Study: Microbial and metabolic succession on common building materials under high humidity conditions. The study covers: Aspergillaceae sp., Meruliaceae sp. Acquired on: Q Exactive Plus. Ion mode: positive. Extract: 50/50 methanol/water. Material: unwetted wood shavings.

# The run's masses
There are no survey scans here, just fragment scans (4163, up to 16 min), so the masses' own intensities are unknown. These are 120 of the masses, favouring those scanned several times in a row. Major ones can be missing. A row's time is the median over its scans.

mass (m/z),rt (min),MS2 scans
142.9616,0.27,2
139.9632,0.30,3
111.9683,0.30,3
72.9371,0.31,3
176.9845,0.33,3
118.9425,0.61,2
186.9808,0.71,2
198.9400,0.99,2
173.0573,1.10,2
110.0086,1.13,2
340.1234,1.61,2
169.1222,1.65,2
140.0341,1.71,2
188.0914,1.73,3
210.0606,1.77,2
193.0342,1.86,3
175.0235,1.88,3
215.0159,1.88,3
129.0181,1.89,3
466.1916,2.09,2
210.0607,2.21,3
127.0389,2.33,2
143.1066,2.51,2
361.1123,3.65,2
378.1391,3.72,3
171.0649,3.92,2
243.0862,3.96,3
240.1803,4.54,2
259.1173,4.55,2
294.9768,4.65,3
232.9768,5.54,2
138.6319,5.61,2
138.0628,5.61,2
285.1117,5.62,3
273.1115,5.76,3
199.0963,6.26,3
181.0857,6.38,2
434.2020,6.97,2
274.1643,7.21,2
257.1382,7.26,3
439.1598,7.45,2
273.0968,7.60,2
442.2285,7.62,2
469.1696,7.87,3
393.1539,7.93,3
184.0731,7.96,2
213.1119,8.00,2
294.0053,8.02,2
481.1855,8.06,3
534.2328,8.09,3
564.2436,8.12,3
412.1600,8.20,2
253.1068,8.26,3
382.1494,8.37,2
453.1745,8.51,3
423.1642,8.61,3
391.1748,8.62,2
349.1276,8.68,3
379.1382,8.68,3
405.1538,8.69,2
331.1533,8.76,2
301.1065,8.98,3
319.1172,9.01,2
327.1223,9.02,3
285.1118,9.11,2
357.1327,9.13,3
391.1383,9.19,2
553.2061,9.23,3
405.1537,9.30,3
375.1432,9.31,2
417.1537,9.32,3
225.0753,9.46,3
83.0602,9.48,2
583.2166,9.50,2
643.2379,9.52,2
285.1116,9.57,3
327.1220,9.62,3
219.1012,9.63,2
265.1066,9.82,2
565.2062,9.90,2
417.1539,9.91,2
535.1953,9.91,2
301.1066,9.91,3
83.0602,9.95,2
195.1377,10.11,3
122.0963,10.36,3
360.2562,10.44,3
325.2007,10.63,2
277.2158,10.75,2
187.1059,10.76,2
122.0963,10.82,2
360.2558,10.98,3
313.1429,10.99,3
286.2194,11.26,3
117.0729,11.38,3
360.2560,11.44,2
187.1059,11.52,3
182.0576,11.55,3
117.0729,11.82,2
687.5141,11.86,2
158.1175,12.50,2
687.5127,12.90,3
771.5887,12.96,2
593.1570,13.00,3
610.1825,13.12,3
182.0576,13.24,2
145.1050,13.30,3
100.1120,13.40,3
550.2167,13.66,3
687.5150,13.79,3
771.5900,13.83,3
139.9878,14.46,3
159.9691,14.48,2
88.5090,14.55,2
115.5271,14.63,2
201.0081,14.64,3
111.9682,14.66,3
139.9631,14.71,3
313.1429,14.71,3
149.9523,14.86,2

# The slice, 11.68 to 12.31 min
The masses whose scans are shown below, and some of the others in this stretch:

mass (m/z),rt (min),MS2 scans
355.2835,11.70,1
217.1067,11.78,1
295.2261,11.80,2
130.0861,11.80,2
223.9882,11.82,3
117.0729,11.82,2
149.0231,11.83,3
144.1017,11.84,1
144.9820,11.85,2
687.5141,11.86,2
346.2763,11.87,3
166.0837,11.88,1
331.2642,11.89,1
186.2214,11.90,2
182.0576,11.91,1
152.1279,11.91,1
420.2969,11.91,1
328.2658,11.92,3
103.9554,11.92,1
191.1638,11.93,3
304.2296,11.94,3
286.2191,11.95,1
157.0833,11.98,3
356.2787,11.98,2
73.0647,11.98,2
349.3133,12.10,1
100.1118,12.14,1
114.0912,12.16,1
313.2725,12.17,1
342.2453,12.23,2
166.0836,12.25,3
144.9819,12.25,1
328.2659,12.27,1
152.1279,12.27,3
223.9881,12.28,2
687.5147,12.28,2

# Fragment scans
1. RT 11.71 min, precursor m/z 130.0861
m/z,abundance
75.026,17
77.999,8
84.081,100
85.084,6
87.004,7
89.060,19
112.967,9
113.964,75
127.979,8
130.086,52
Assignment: Ion C6H12NO2+, likely [M+H]+ of C6H11NO2; structure open. Estimated probability 0.97.
Structure candidates for C6H11NO2 [M+H]+, most likely first: Pipecolic acid, O=C(O)C1CCCCN1 11%; cycloleucine, NC1(C(=O)O)CCCC1 4%; not listed 85%
Annotated peaks: 84.081 C5H10N+ (CH2O2 lost); 89.060 C4H9O2+ (C2H3N lost); 130.086 C6H12NO2+ precursor

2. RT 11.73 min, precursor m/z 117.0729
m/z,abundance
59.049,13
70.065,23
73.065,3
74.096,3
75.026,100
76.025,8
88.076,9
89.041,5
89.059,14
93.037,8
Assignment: Precursor loses C3H6 to 75.026.

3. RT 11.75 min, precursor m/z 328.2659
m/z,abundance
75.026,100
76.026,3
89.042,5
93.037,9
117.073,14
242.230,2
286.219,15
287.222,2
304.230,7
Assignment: Formula candidates: C19H38NOS+ 0.30. Precursor loses C3H6 to 286.219.

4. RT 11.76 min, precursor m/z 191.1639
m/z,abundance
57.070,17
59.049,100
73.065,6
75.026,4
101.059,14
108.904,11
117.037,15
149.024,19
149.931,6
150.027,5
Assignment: Ion C10H23O3+, likely [M+H]+ of C10H22O3; structure open. Estimated probability 0.97.
Structure candidates for C10H22O3 [M+H]+, most likely first: 1-(1-butoxypropan-2-yloxy)propan-2-ol, CCCCOCC(C)OCC(C)O 17%; 3-(3-butoxypropoxy)propan-1-ol, CCCCOCCCOCCCO (in silico) 3%; not listed 80%
Annotated peaks: 57.070 C4H9+; 59.049 C3H7O+; 73.065 C4H9O+; 101.059 C5H9O2+

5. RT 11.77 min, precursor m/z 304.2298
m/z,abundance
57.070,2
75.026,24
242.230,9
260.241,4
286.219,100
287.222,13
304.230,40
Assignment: Formula candidates: C16H34NO2S+ 0.44. Precursor loses H2O to 286.219.

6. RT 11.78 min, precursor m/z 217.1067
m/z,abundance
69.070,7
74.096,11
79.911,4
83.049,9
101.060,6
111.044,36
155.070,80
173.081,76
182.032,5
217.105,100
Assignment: Small ions: 155.070 C8H11O3+, 111.044 C6H7O2+, 101.060 C5H9O2+, 83.049 C5H7O+, 74.096 C4H12N+, 69.070 C5H9+.

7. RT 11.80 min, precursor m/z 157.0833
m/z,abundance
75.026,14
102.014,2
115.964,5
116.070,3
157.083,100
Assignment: Best ion formula, uncertain: C6H14NaO3+. This ion alone may not settle the call.

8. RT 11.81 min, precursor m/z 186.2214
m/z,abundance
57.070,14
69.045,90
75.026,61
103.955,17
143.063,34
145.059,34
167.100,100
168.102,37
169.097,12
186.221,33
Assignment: Best ion formula, uncertain: C12H28N+. This scan alone may not settle the call. Some main peaks are unassigned, so the spectrum may be mixed.

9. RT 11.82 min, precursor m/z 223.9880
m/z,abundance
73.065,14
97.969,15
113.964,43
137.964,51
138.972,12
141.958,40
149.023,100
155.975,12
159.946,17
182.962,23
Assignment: Reads as inorganic or metal-containing ion. Estimated probability 0.80.

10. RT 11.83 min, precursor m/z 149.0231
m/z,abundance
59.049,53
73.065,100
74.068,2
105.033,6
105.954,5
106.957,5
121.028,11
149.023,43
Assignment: The ion is C8H5O3+. This scan alone may not settle the call. Some main peaks are unassigned, so the spectrum may be mixed.

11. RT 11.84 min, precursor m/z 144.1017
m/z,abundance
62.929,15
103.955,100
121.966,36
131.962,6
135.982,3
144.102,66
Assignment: Best ion formula, uncertain: C7H14NO2+. Some main peaks are unassigned, so the spectrum may be mixed.

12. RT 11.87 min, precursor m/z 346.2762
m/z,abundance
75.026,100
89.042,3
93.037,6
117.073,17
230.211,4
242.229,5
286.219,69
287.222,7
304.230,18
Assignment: Formula candidates: C19H40NO2S+ 0.77. Top candidate: [M+H]+ of C19H39NO2S. Assuming C19H40NO2S+: fragment formulas: 304.230 C16H34NO2S+, 286.219 C16H32NOS+, 230.211 C13H28NO2+, 117.073 C6H13S+, 93.037 C3H9OS+, 75.026 C3H7S+. Precursor loses C3H6 to 304.230.

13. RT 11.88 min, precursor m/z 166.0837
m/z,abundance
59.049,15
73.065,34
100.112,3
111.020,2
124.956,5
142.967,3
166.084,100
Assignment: Ion C7H13NNaO2+, likely [M+Na]+ of C7H13NO2; structure open. This ion alone may not settle the call. Estimated probability 0.82.
Annotated peaks: 59.049 C3H7O+; 73.065 C4H9O+ (C3H4NNaO lost); 166.084 C7H13NNaO2+ precursor

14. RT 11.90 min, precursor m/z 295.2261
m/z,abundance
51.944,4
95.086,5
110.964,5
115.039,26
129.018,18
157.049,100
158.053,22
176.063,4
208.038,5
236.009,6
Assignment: Best ion formula, uncertain: C18H31O3+. This spectrum alone may not be enough to confirm it. Some main peaks are unassigned, so the spectrum may be mixed.

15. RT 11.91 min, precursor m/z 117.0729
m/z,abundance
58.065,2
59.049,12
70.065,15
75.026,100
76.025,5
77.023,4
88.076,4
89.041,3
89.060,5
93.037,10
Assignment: Precursor loses C3H6 to 75.026.

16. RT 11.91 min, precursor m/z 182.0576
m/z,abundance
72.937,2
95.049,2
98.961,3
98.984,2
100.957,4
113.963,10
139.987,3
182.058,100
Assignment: Best ion formula, uncertain: C7H13KNO2+. This ion alone may not settle the call.

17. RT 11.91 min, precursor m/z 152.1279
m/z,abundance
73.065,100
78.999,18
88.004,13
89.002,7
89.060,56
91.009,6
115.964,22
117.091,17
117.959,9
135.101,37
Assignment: [M+NH4]+ of C6H14O3; best candidate, uncertain: 2-(2-Ethoxyethoxy)ethanol, CCOCCOCCO. Estimated probability 0.67. Class: Organooxygen compounds.
Structure candidates for C6H14O3 [M+NH4]+, most likely first: 2-(2-Ethoxyethoxy)ethanol, CCOCCOCCO 67%; not listed 33%
Annotated peaks: 73.065 C4H9O+; 89.060 C4H9O2+; 117.091 C6H13O2+ (H2O + NH3 lost); 135.101 C6H15O3+ (NH3 lost)

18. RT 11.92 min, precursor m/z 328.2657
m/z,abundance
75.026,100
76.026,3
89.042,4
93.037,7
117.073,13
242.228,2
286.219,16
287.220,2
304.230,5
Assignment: Formula candidates: C19H38NOS+ 0.50. Top candidate: [M+H]+ of C19H37NOS. Assuming C19H38NOS+: peaks explained: 286.219 C16H32NOS+, 117.073 C6H13S+, 93.037 C3H9OS+, 75.026 C3H7S+. Precursor loses C3H6 to 286.219.

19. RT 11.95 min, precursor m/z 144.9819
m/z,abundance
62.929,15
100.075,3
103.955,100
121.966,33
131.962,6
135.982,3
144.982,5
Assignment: Reads as inorganic or metal-containing ion. Estimated probability 0.80.

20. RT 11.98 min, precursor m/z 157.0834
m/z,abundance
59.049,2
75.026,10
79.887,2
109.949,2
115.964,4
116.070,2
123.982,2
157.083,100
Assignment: The ion is C6H14NaO3+. This ion alone may not settle the call.

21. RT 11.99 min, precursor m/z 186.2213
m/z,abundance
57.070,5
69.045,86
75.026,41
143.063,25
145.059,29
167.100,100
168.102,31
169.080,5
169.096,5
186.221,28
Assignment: Best ion formula, uncertain: C12H28N+. This scan alone may not settle the call. Some main peaks are unassigned, so the spectrum may be mixed.

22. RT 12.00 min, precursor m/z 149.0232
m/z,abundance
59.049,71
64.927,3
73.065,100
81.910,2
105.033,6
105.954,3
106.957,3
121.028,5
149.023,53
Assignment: The ion is C8H5O3+. This scan alone may not settle the call. Some main peaks are unassigned, so the spectrum may be mixed.

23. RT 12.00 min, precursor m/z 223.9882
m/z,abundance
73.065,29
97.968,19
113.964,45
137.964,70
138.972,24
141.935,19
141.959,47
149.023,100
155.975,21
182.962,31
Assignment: Reads as inorganic or metal-containing ion. Estimated probability 0.80.

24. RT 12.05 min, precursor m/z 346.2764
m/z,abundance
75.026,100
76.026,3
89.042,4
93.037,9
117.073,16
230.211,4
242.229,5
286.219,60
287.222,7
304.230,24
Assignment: Formula candidates: C19H40NO2S+ 0.76. Top candidate: [M+H]+ of C19H39NO2S. Assuming C19H40NO2S+: fragments: 304.230 C16H34NO2S+, 286.219 C16H32NOS+, 117.073 C6H13S+, 93.037 C3H9OS+, 89.042 C4H9S+, 75.026 C3H7S+. Precursor loses C3H6 to 304.230.

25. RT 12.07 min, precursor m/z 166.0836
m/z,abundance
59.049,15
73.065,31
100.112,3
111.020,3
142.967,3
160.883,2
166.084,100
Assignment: Ion C7H13NNaO2+, likely [M+Na]+ of C7H13NO2; structure open. This ion alone may not settle the call. Estimated probability 0.79.
Annotated peaks: 59.049 C3H7O+; 73.065 C4H9O+ (C3H4NNaO lost); 166.084 C7H13NNaO2+ precursor

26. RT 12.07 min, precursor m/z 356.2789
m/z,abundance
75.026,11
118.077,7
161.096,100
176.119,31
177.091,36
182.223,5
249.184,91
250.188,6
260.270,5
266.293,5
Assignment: [M+NH4]+ of C20H34O4; best candidate, uncertain: 1,4-bis(2-tert-butylperoxypropan-2-yl)benzene, CC(C)(C)OOC(C)(C)c1ccc(C(C)(C)OOC(C)(C)C)cc1. Estimated probability 0.56.
Structure candidates for C20H34O4 [M+NH4]+, most likely first: 1,4-bis(2-tert-butylperoxypropan-2-yl)benzene, CC(C)(C)OOC(C)(C)c1ccc(C(C)(C)OOC(C)(C)C)cc1 56%; not listed 44%
Annotated peaks: 161.096 C11H13O+; 176.119 C12H16O+•; 177.091 C11H13O2+

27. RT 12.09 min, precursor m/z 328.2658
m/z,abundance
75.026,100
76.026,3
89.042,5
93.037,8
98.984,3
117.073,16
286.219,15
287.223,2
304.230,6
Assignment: Formula candidates: C19H38NOS+ 0.49. Precursor loses C3H6 to 286.219.

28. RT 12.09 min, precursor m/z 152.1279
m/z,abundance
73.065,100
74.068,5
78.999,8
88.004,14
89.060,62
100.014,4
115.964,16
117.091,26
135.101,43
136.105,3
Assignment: [M+NH4]+ of C6H14O3; best candidate, uncertain: 2-(2-Ethoxyethoxy)ethanol, CCOCCOCCO. Estimated probability 0.66. Class: Organooxygen compounds.
Structure candidates for C6H14O3 [M+NH4]+, most likely first: 2-(2-Ethoxyethoxy)ethanol, CCOCCOCCO 66%; not listed 34%
Annotated peaks: 73.065 C4H9O+; 89.060 C4H9O2+; 117.091 C6H13O2+ (H2O + NH3 lost); 135.101 C6H15O3+ (NH3 lost)

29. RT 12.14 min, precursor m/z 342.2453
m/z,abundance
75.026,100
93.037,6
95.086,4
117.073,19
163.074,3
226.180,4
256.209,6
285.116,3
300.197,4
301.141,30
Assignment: Best ion formula, uncertain: C19H36NO2S+. This scan alone may not settle the call. Estimated probability 0.80.
Annotated peaks: 75.026 C3H7S+; 93.037 C3H9OS+; 117.073 C6H13S+; 226.180 C13H24NO2+; 256.209 C15H30NS+ (C4H6O2 lost)

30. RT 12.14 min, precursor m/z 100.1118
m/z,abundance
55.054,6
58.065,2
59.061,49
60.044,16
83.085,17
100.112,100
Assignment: The ion is C6H14N+.

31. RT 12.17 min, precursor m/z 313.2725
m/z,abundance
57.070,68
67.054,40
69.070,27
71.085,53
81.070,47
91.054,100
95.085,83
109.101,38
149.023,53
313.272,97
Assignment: The ion is C19H37O3+. Estimated probability 1.00.
Annotated peaks: 57.070 C4H9+; 67.054 C5H7+; 69.070 C5H9+; 71.085 C5H11+; 81.070 C6H9+; 91.054 C7H7+; 95.085 C7H11+; 109.101 C8H13+; 313.272 C19H37O3+ precursor

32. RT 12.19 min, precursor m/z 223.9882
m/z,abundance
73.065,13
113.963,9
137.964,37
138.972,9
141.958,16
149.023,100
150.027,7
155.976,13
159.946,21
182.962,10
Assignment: Reads as inorganic or metal-containing ion. Estimated probability 0.80.

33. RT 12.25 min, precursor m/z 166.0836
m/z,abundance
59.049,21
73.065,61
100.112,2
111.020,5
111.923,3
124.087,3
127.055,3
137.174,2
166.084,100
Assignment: Ion C7H13NNaO2+, likely [M+Na]+ of C7H13NO2; structure open. This ion alone may not settle the call. Estimated probability 0.82.
Annotated peaks: 59.049 C3H7O+; 73.065 C4H9O+ (C3H4NNaO lost); 166.084 C7H13NNaO2+ precursor

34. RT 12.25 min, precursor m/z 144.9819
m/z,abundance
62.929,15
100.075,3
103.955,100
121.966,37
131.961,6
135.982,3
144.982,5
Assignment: Reads as inorganic or metal-containing ion. Estimated probability 0.80.

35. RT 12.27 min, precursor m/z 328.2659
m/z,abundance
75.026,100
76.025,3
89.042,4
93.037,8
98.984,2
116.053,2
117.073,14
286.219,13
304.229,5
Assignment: Formula candidates: C19H38NOS+ 0.30. Precursor loses C3H6 to 286.219.

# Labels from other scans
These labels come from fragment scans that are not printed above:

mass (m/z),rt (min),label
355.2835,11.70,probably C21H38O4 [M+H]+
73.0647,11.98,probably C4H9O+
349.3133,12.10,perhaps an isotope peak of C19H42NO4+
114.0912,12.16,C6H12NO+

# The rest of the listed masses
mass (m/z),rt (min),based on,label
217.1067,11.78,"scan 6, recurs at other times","unknown (perhaps background, or a peak's tail)"
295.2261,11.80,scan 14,tentatively C18H31O3+ (the spectrum may be mixed)
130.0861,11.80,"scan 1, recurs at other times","probably C6H11NO2 [M+H]+ (perhaps background, or a peak's tail)"
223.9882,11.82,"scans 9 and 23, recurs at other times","probably an inorganic or metal-containing ion (perhaps background, or a peak's tail)"
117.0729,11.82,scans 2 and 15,unknown
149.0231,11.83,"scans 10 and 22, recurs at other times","probably C8H5O3+ (the spectrum may be mixed) (perhaps background, or a peak's tail)"
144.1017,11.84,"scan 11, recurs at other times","tentatively C7H14NO2+ (the spectrum may be mixed) (perhaps background, or a peak's tail)"
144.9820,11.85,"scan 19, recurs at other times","probably an inorganic or metal-containing ion (perhaps background, or a peak's tail)"
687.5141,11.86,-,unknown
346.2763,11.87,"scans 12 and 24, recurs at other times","unknown (perhaps background, or a peak's tail)"
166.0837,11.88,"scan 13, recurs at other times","probably C7H13NO2 [M+Na]+ (perhaps background, or a peak's tail)"
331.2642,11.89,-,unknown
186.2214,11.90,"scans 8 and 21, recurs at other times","tentatively C12H28N+ (the spectrum may be mixed) (perhaps background, or a peak's tail)"
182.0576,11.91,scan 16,tentatively C7H13KNO2+
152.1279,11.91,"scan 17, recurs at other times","tentatively 2-(2-Ethoxyethoxy)ethanol, C6H14O3 [M+NH4]+, usually a lab contaminant (perhaps background, or a peak's tail)"
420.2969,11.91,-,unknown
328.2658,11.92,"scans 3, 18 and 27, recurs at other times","unknown (perhaps background, or a peak's tail)"
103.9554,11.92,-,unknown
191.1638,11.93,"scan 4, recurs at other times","probably C10H22O3 [M+H]+ (perhaps background, or a peak's tail)"
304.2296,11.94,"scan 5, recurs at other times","unknown (perhaps background, or a peak's tail)"
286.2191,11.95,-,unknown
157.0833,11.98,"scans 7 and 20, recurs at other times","tentatively C6H14NaO3+ (perhaps background, or a peak's tail)"
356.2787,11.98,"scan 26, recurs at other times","tentatively 1,4-bis(2-tert-butylperoxypropan-2-yl)benzene, C20H34O4 [M+NH4]+, usually a lab contaminant (perhaps background, or a peak's tail)"
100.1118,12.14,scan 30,probably C6H14N+
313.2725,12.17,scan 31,C19H37O3+
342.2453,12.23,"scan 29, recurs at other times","tentatively C19H36NO2S+ (perhaps background, or a peak's tail)"
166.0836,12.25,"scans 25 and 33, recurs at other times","probably C7H13NO2 [M+Na]+ (perhaps background, or a peak's tail)"
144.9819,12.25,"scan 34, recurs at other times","probably an inorganic or metal-containing ion (perhaps background, or a peak's tail)"
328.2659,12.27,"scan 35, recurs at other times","unknown (perhaps background, or a peak's tail)"
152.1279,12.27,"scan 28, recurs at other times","tentatively 2-(2-Ethoxyethoxy)ethanol, C6H14O3 [M+NH4]+, usually a lab contaminant (perhaps background, or a peak's tail)"
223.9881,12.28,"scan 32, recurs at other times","probably an inorganic or metal-containing ion (perhaps background, or a peak's tail)"
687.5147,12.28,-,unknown